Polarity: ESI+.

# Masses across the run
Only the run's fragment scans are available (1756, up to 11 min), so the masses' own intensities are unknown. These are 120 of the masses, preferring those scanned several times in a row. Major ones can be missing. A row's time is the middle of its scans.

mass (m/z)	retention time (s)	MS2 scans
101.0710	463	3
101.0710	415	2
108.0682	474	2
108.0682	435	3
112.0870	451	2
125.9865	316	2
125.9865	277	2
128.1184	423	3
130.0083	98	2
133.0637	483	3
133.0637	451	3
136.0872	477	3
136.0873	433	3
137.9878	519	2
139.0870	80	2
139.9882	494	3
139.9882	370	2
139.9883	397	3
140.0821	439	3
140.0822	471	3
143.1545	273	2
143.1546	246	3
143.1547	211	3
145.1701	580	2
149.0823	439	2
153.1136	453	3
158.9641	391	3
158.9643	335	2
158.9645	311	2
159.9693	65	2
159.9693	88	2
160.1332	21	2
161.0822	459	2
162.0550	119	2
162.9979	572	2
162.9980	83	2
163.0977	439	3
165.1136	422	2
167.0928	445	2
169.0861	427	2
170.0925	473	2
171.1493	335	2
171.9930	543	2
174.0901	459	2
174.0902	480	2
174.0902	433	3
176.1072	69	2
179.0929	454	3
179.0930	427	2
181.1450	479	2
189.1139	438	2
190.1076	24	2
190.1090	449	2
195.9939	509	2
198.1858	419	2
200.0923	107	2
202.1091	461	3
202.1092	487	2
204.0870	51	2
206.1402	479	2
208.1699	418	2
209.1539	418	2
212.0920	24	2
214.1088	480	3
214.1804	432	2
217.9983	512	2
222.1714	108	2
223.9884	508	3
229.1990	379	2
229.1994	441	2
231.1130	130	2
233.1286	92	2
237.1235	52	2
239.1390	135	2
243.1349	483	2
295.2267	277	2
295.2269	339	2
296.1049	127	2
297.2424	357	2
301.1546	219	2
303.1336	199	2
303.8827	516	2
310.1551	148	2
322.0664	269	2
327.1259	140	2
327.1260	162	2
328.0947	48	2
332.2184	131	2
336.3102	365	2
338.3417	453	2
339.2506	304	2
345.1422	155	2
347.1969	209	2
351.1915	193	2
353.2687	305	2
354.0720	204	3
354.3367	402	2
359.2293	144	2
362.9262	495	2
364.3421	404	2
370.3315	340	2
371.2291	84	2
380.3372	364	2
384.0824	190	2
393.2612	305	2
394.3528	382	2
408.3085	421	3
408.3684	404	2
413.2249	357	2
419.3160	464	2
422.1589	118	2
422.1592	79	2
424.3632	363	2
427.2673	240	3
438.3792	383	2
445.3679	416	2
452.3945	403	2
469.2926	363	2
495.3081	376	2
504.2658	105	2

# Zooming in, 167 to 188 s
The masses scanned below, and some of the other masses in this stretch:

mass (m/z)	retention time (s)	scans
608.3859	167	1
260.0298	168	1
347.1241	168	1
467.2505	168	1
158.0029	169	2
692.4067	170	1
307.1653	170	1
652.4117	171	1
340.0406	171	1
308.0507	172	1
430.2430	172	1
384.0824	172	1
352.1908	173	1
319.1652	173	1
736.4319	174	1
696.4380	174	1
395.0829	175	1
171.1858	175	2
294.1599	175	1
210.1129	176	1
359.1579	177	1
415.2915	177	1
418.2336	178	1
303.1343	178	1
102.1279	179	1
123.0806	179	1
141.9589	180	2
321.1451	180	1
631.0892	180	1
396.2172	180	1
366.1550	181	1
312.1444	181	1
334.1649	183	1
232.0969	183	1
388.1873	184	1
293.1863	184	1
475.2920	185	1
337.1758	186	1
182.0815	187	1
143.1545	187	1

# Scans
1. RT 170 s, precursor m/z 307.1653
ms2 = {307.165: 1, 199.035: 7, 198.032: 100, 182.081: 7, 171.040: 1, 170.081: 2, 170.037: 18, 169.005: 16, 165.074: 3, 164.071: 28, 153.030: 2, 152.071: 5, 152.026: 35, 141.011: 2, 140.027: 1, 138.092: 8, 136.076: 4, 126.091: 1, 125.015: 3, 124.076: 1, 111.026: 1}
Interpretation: Ion formula C16H23N2O4+; adduct and structure open. This scan alone may not settle the call. Some main peaks are unassigned, so the spectrum may be mixed.

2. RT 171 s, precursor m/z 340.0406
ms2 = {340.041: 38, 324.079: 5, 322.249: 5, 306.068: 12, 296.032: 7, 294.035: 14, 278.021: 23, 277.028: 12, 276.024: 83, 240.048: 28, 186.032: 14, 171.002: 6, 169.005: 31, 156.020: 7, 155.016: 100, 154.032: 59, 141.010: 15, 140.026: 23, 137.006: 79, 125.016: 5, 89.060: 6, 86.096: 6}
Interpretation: Best ion formula, uncertain: C15H15ClNO4S+. Confidence 0.65.
Assigned peaks: 340.041 C15H15ClNO4S+ precursor | 294.035 C14H13ClNO2S+ (CH2O2 lost) | 278.021 C13H9ClNO4+ (C2H6S lost) | 276.024 C14H11ClNOS+ (CH2O2 + H2O lost) | 240.048 C14H10NOS+ | 186.032 C8H9ClNO2+ (C7H6O2S lost) | 169.005 C8H6ClO2+ (C7H9NO2S lost) | 155.016 C7H7O2S+ (C8H8ClNO2 lost) | 154.032 C7H8NOS+ (C8H7ClO3 lost) | 141.010 C7H6ClO+ (C8H9NO3S lost) | 140.026 C7H7ClN+ | 137.006 C7H5OS+ | 125.016 C7H6Cl+

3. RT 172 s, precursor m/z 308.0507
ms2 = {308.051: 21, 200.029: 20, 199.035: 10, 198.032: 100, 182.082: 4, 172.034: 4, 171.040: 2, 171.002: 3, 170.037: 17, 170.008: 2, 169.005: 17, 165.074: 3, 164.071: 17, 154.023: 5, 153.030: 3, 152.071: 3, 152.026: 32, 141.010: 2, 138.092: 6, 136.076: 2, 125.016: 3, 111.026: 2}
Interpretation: Formula C15H14ClNO2S, ion [M+H]+. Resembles Clopidogrel carboxylic acid (O=C(O)C(c1ccccc1Cl)N1CCc2sccc2C1) but not peak for peak; possibly an isomer.
Assigned peaks: 308.051 C15H15ClNO2S+ precursor | 198.032 C9H9ClNO2+ (C6H6S lost) | 170.037 C8H9ClNO+ (C7H6OS lost) | 169.005 C8H6ClO2+ (C7H9NS lost) | 152.026 C8H7ClN+ (C7H8O2S lost) | 141.010 C7H6ClO+ (C8H9NOS lost) | 125.016 C7H6Cl+ (C8H9NO2S lost) | 111.026 C6H7S+ (C9H8ClNO2 lost)

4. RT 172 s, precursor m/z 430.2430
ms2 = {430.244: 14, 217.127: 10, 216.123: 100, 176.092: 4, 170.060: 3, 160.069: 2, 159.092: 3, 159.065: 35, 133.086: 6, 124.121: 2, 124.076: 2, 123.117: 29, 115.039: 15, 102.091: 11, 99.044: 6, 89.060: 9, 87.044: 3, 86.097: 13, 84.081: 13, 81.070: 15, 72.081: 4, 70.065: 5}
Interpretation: Likely COC(=O)CCC(=O)OCCN1C(C)(C)CC(OC(=O)CCC(=O)OC)CC1(C)C (C21H35NO8, [M+H]+). Confidence 0.76.
Chance of each structure for C21H35NO8 [M+H]+: COC(=O)CCC(=O)OCCN1C(C)(C)CC(OC(=O)CCC(=O)OC)CC1(C)C 76% | not listed 24%
Assigned peaks: 430.244 C21H36NO8+ precursor | 216.123 C10H18NO4+ | 159.065 C7H11O4+ from *CCOC(=O)CCC(=O)OC | 133.086 C6H13O3+ | 123.117 C9H15+ | 115.039 C5H7O3+ from *C(=O)CCC(=O)OC | 102.091 C5H12NO+ | 99.044 C5H7O2+ | 89.060 C4H9O2+ from *CCC(=O)OC | 86.097 C5H12N+ | 84.081 C5H10N+ tetrahydropyridinium (piperidine type) | 81.070 C6H9+ | 70.065 C4H8N+

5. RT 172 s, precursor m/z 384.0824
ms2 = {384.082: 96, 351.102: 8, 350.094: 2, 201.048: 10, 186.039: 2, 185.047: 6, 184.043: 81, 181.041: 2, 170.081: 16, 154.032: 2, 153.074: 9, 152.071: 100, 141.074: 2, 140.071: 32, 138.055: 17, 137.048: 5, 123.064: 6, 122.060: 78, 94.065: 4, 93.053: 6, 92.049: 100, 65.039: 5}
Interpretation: Ion C16H16F2N3O4S+, likely [M+H]+ of C16H15F2N3O4S; structure open. Confidence 0.92. Class: Benzimidazoles.
Chance of each structure for C16H15F2N3O4S [M+H]+: COc1ccnc(CSn2cnc3c2CCC2=C3OC(F)(F)O2)c1OC 16% | COc1ccnc(CSc2nc3cc(OC(F)F)c(O)cc3[nH]2)c1OC (in silico) 9% | Pantoprazole, COc1ccnc(CS(=O)c2nc3cc(OC(F)F)ccc3[nH]2)c1OC 4% | not listed 71%
Assigned peaks: 384.082 C16H16F2N3O4S+ precursor | 184.043 C8H10NO2S+ | 152.071 C8H10NO2+ | 122.060 C7H8NO+ | 92.049 C6H6N+

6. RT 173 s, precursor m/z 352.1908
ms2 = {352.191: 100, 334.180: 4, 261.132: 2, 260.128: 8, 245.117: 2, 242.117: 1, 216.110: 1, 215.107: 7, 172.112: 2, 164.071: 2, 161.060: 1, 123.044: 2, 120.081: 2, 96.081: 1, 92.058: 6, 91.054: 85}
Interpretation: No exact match. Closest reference: donepezil, COc1cc2c(cc1OC)C(=O)C(CC1CCN(Cc3ccccc3)CC1)C2 ([M+H]+ 380.2220), shifted by -28.0313 (-C2H4). Ion C22H26NO3+, neutral C22H25NO3. The link is tentative.
Assigned peaks: 352.191 C22H26NO3+ precursor | 334.180 C22H24NO2+ (H2O lost) | 260.128 C15H18NO3+ (C7H8 lost) | 245.117 C15H17O3+ (C7H9N lost) | 242.117 C15H16NO2+ (C7H10O lost) | 215.107 C14H15O2+ (C8H11NO lost) | 172.112 C12H14N+ (C10H12O3 lost) | 161.060 C10H9O2+ (C12H17NO lost) | 123.044 C7H7O2+ | 120.081 C8H10N+ | 96.081 C6H10N+ | 91.054 C7H7+

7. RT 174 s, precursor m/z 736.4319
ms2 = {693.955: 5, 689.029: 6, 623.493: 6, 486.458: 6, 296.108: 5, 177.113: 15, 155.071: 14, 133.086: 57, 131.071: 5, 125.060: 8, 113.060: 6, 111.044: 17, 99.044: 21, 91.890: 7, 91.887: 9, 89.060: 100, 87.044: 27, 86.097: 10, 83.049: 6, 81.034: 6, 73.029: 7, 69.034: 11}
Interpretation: Ion C32H66NO17+, likely [M+NH4]+ of C32H62O17; structure open. Confidence 0.84.
Chance of each structure for C32H62O17 [M+NH4]+: OCCOCCOCCOCCOCCOCCOCCOC1COC2C(OCCOCCOCCOCCOCCOCCO)COC12 (in silico) 12% | not listed 88%
Assigned peaks: 177.113 C8H17O4+ | 155.071 C8H11O3+ | 133.086 C6H13O3+ | 131.071 C6H11O3+ | 125.060 C7H9O2+ | 113.060 C6H9O2+ | 111.044 C6H7O2+ | 99.044 C5H7O2+ | 89.060 C4H9O2+ | 87.044 C4H7O2+ | 83.049 C5H7O+ | 81.034 C5H5O+ | 73.029 C3H5O2+ | 69.034 C4H5O+

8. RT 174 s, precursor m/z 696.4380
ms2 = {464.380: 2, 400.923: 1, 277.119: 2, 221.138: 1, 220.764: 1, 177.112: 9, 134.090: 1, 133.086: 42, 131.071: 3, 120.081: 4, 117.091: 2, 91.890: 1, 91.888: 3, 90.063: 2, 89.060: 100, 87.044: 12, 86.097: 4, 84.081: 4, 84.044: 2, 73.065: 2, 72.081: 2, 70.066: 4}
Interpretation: Likely HO-PEG15-OH, OCCOCCOCCOCCOCCOCCOCCOCCOCCOCCOCCOCCOCCOCCOCCO (C30H62O16, [M+NH4]+). Confidence 0.87.
Chance of each structure for C30H62O16 [M+NH4]+: HO-PEG15-OH, OCCOCCOCCOCCOCCOCCOCCOCCOCCOCCOCCOCCOCCOCCOCCO 87% | not listed 13%
Assigned peaks: 177.112 C8H17O4+ from *CCOCCOCCOCCO | 133.086 C6H13O3+ from *CCOCCOCCO | 89.060 C4H9O2+ from *CCOCCO | 87.044 C4H7O2+

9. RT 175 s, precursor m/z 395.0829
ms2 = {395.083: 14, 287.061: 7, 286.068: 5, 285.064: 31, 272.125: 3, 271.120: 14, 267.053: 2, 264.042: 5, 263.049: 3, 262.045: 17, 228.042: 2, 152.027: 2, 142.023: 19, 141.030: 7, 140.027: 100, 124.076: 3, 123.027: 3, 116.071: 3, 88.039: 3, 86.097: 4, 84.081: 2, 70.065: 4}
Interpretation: Ion C18H20ClN2O4S+, likely [M+H]+ of C18H19ClN2O4S; structure open. Confidence 0.89.
Chance of each structure for C18H19ClN2O4S [M+H]+: O=C(O)C(CO)NC(=O)C(c1ccccc1Cl)N1CCc2sccc2C1 (in silico) 20% | not listed 80%
Assigned peaks: 395.083 C18H20ClN2O4S+ precursor | 285.064 C12H14ClN2O4+ (C6H6S lost) | 264.042 C13H11ClNO3+ (C5H9NOS lost) | 262.045 C14H13ClNS+ (C4H7NO4 lost) | 140.027 C7H7ClN+

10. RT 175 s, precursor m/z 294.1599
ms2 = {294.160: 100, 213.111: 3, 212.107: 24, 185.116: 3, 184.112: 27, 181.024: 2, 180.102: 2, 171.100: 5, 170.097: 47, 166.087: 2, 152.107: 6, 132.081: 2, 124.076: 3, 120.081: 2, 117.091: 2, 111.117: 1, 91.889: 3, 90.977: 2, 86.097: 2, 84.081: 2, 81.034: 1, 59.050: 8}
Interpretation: C18H19N3O, [M+H]+: ondansetron or an isomer (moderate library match). Cc1nccn1CC1CCc2c(c3ccccc3n2C)C1=O. Compound class: Organoheterocyclic compounds / Indoles and derivatives.
Assigned peaks: 294.160 C18H20N3O+ precursor | 212.107 C14H14NO+ (C4H6N2 lost) | 184.112 C13H14N+ (C5H6N2O lost) | 170.097 C12H12N+ (C6H8N2O lost)

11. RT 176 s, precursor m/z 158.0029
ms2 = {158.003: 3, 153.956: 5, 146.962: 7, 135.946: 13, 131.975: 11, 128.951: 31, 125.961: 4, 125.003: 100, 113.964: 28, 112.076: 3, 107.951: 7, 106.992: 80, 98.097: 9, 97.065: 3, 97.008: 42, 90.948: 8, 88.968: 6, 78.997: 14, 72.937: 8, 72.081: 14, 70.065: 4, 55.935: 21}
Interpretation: Not annotated.

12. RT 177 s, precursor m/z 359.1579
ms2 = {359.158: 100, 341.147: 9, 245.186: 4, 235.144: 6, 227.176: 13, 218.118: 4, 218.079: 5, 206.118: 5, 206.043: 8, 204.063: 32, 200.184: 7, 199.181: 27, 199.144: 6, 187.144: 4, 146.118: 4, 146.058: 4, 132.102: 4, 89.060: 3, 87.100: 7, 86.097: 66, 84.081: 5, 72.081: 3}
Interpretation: Ion C17H24N2NaO5+, likely [M+Na]+ of C17H24N2O5; structure open. Confidence 0.75.
Assigned peaks: 359.158 C17H24N2NaO5+ precursor | 341.147 C17H22N2NaO4+ (H2O lost) | 235.144 C13H19N2O2+ (C4H5NaO3 lost) | 218.118 C13H16NO2+ (C4H8NNaO3 lost) | 218.079 C10H13NNaO3+ (C7H11NO2 lost) | 206.118 C12H16NO2+ (C5H8NNaO3 lost) | 206.043 C8H9NNaO4+ (C9H15NO lost) | 204.063 C9H11NNaO3+ (C8H13NO2 lost) | 199.144 C10H19N2O2+ (C7H5NaO3 lost) | 187.144 C9H19N2O2+ (C8H5NaO3 lost) | 146.118 C7H16NO2+ | 146.058 C7H9NNaO+ | 132.102 C6H14NO2+ | 86.097 C5H12N+ | 84.081 C5H10N+ | 72.081 C4H10N+

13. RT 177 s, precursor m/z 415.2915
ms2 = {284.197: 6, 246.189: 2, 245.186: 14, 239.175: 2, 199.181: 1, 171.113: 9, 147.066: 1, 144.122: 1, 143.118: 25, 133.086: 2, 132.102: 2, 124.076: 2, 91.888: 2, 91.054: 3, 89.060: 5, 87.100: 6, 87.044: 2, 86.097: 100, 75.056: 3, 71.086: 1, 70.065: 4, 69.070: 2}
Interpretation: Ion C20H39N4O5+, likely [M+H]+ of C20H38N4O5; structure open. Confidence 0.97. Class: Polypeptides.
Assigned peaks: 284.197 C14H26N3O3+ (C6H13NO2 lost) | 245.186 C12H25N2O3+ (C8H14N2O2 lost) | 171.113 C8H15N2O2+ | 143.118 C7H15N2O+ | 86.097 C5H12N+

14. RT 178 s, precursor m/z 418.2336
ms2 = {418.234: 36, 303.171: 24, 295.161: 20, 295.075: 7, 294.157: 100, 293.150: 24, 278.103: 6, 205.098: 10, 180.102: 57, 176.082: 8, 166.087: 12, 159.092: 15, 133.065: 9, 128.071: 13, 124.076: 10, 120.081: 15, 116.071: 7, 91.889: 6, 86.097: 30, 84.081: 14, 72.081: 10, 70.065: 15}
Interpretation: Best ion formula, uncertain: C22H32N3O5+. Confidence 0.59.
Assigned peaks: 418.234 C22H32N3O5+ precursor | 303.171 C17H23N2O3+ (C5H9NO2 lost) | 294.157 C15H22N2O4+• | 293.150 C15H21N2O4+ (C7H11NO lost) | 278.103 C14H16NO5+ (C8H16N2 lost) | 205.098 C11H13N2O2+ | 180.102 C10H14NO2+ | 176.082 C9H10N3O+ | 166.087 C9H12NO2+ | 159.092 C10H11N2+ | 133.065 C9H9O+ | 128.071 C6H10NO2+ | 124.076 C7H10NO+ | 120.081 C8H10N+ | 116.071 C5H10NO2+ | 86.097 C5H12N+ | 84.081 C5H10N+ | 72.081 C4H10N+ | 70.065 C4H8N+

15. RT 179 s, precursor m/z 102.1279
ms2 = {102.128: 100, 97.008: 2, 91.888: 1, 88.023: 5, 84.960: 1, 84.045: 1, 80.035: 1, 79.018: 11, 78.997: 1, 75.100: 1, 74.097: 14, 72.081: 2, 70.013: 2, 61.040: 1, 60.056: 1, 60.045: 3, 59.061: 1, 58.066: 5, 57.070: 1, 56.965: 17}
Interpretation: Ion C6H16N+, likely [M+H]+ of C6H15N; structure open.

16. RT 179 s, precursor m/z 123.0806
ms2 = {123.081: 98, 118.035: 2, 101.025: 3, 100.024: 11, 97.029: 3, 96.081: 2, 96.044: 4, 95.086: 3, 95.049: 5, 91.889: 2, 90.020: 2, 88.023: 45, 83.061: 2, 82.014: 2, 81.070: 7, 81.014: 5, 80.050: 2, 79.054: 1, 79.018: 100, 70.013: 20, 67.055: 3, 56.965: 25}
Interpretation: Ion C8H11O+, likely [M+H]+ of C8H10O; structure open.

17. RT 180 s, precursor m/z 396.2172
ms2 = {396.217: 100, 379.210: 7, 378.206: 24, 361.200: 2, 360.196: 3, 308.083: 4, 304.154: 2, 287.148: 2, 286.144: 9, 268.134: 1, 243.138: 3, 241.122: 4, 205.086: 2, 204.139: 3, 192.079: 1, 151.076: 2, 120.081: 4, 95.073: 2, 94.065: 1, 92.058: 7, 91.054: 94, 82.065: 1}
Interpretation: Ion C24H30NO4+, likely [M+H]+ of C24H29NO4; structure open. Confidence 0.99.
Chance of each structure for C24H29NO4 [M+H]+: COc1cc2c(cc1OC)C(=O)C(CC1CC[N+]([O-])(Cc3ccccc3)CC1)C2 24% | COc1cc2c(cc1OC)C(=O)C(C(O)C1CCN(Cc3ccccc3)CC1)C2 8% | COc1cc2c(cc1OC)C(=O)C(CC1CCN(Cc3ccccc3)CC1O)C2 (in silico) 6% | not listed 62%
Assigned peaks: 396.217 C24H30NO4+ precursor | 378.206 C24H28NO3+ (H2O lost) | 286.144 C17H20NO3+ (C7H10O lost) | 241.122 C16H17O2+ (C8H13NO2 lost) | 120.081 C8H10N+ | 91.054 C7H7+

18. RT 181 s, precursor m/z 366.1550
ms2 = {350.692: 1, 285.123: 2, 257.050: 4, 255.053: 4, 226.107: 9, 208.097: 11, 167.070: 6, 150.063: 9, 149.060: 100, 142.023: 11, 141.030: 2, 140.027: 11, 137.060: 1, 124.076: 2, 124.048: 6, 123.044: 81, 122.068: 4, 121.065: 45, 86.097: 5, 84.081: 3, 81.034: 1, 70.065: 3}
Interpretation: Ion C18H24NO7+, likely [M+NH4]+ of C18H20O7; structure open. Confidence 0.91.
Assigned peaks: 226.107 C11H16NO4+ (C7H8O3 lost) | 208.097 C11H14NO3+ (C7H10O4 lost) | 167.070 C9H11O3+ (C9H13NO4 lost) | 149.060 C9H9O2+ | 123.044 C7H7O2+ | 121.065 C8H9O+

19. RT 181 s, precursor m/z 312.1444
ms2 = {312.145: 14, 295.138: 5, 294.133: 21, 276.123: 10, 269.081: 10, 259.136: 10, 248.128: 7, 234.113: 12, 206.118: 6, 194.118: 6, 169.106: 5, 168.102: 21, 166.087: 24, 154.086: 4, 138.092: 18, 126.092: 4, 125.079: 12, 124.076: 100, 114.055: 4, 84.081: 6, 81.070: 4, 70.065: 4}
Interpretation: Ion formula C15H22NO6+; adduct and structure open. Confidence 1.00.
Chance of each structure for C15H21NO6 [M+H]+: Domoic acid, CC(=CC=CC(C)C(=O)O)C1CNC(C(=O)O)C1CC(=O)O 14% | not listed 86%
Assigned peaks: 312.145 C15H22NO6+ precursor | 294.133 C15H20NO5+ (H2O lost) | 276.123 C15H18NO4+ (2 H2O lost) | 248.128 C14H18NO3+ (CH2O2 + H2O lost) | 234.113 C13H16NO3+ (C2H6O3 lost) | 206.118 C12H16NO2+ (C3H6O4 lost) | 194.118 C11H16NO2+ (C4H6O4 lost) | 168.102 C9H14NO2+ (C6H8O4 lost) | 166.087 C9H12NO2+ (C6H10O4 lost) | 138.092 C8H12NO+ (C7H10O5 lost) | 124.076 C7H10NO+ (C8H12O5 lost) | 114.055 C5H8NO2+ (C10H14O4 lost) | 84.081 C5H10N+ | 81.070 C6H9+

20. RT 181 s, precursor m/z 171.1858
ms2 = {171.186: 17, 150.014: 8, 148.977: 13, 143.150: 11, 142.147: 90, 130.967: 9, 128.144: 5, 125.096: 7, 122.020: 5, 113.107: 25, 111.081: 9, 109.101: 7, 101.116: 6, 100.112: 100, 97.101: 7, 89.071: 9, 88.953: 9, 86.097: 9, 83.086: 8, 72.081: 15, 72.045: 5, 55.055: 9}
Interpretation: Ion C10H23N2+, likely [M+H]+ of C10H22N2; structure open. Confidence 0.87.
Chance of each structure for C10H22N2 [M+H]+: N,N,N',N'-tetraethylethene-1,2-diamine, CCN(C=CN(CC)CC)CC 15% | not listed 85%
Assigned peaks: 171.186 C10H23N2+ precursor | 128.144 C8H18N+ (C2H5N lost) | 113.107 C6H13N2+ (C4H10 lost) | 100.112 C6H14N+ (C4H9N lost) | 97.101 C7H13+ (C3H10N2 lost) | 86.097 C5H12N+ (C5H11N lost) | 83.086 C6H11+ (C4H12N2 lost) | 72.081 C4H10N+ (C6H13N lost) | 55.055 C4H7+ (C6H16N2 lost)

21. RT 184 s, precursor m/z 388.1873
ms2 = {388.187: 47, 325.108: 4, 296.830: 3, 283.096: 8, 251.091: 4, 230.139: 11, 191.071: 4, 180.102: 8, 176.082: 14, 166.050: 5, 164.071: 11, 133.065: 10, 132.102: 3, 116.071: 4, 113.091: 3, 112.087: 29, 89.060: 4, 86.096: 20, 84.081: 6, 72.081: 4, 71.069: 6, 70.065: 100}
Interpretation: Ranked ion formulas (unconfirmed): C20H26N3O5+, score 0.28. Small ions: 112.087 C5H10N3+, 86.096 C5H12N+, 84.081 C5H10N+, 70.065 C4H8N+. Often a marker: 86.096 (leucine or isoleucine immonium), 70.065 (proline immonium); isomers are possible.

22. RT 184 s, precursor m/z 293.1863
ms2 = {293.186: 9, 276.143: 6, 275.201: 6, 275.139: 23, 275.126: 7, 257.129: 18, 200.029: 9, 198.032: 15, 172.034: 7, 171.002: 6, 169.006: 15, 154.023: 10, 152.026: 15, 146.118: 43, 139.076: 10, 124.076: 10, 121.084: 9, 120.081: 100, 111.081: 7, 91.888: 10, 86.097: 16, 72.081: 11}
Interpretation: Ion C16H25N2O3+, likely [M+H]+ of C16H24N2O3; structure open. Confidence 0.87. Class: Carboxylic acids and derivatives.
Assigned peaks: 293.186 C16H25N2O3+ precursor | 146.118 C7H16NO2+ (C9H9NO lost) | 139.076 C8H11O2+ (C8H14N2O lost) | 124.076 C7H10NO+ (C9H15NO2 lost) | 120.081 C8H10N+ (C8H15NO3 lost) | 111.081 C7H11O+ (C9H14N2O2 lost) | 86.097 C5H12N+ | 72.081 C4H10N+

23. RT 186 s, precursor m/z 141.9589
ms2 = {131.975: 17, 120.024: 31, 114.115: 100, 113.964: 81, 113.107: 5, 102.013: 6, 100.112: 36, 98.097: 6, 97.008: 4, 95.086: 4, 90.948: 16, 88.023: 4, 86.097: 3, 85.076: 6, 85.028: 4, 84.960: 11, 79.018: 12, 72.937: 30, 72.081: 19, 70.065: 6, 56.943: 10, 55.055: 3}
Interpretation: Reads as inorganic or metal-containing ion. Confidence 0.80.

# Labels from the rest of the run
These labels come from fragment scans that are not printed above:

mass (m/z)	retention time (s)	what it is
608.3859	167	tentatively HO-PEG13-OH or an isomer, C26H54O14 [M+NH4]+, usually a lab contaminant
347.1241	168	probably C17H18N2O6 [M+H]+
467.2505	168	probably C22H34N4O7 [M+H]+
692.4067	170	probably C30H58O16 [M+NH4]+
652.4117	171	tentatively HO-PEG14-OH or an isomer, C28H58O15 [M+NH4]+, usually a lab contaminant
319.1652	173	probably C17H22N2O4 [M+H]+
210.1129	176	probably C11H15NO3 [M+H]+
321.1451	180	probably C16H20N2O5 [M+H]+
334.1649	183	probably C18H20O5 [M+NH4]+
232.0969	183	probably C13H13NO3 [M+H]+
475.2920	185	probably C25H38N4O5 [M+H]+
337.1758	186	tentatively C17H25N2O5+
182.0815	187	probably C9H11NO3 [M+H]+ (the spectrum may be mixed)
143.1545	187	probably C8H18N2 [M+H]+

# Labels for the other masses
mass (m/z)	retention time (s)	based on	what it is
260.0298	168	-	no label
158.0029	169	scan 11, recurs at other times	no label (perhaps background, or a peak's tail)
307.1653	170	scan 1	probably C16H23N2O4+ (the spectrum may be mixed)
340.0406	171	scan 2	tentatively C15H15ClNO4S+
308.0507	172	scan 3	tentatively Clopidogrel carboxylic acid or an isomer, C15H14ClNO2S [M+H]+
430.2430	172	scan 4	likely COC(=O)CCC(=O)OCCN1C(C)(C)CC(OC(=O)CCC(=O)OC)CC1(C)C, C21H35NO8 [M+H]+, usually a lab contaminant
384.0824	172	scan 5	probably C16H15F2N3O4S [M+H]+
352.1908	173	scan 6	probably C22H25NO3 [M+H]+
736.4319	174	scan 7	probably C32H62O17 [M+NH4]+
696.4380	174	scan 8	likely HO-PEG15-OH, C30H62O16 [M+NH4]+, usually a lab contaminant
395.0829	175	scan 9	probably C18H19ClN2O4S [M+H]+
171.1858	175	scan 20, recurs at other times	probably C10H22N2 [M+H]+ (perhaps background, or a peak's tail)
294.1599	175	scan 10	tentatively ondansetron or an isomer, C18H19N3O [M+H]+
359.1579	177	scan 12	probably C17H24N2O5 [M+Na]+
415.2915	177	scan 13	probably C20H38N4O5 [M+H]+
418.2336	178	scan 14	tentatively C22H32N3O5+
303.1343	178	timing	probably [M+H-H2O]+ of the molecule that gives 321.1451 (C16H20N2O5)
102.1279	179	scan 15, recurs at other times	probably C6H15N [M+H]+ (perhaps background, or a peak's tail)
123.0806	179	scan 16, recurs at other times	probably C8H10O [M+H]+ (perhaps background, or a peak's tail)
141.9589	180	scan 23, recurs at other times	probably an inorganic or metal-containing ion (perhaps background, or a peak's tail)
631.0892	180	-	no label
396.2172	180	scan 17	probably C24H29NO4 [M+H]+
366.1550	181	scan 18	probably C18H20O7 [M+NH4]+
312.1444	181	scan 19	C15H22NO6+
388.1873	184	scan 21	no label
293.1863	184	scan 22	probably C16H24N2O3 [M+H]+

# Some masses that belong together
- At 180 s, 2 masses probably come from one molecule, C16H20N2O5: 321.1451 [M+H]+ and 303.1343 [M+H-H2O]+.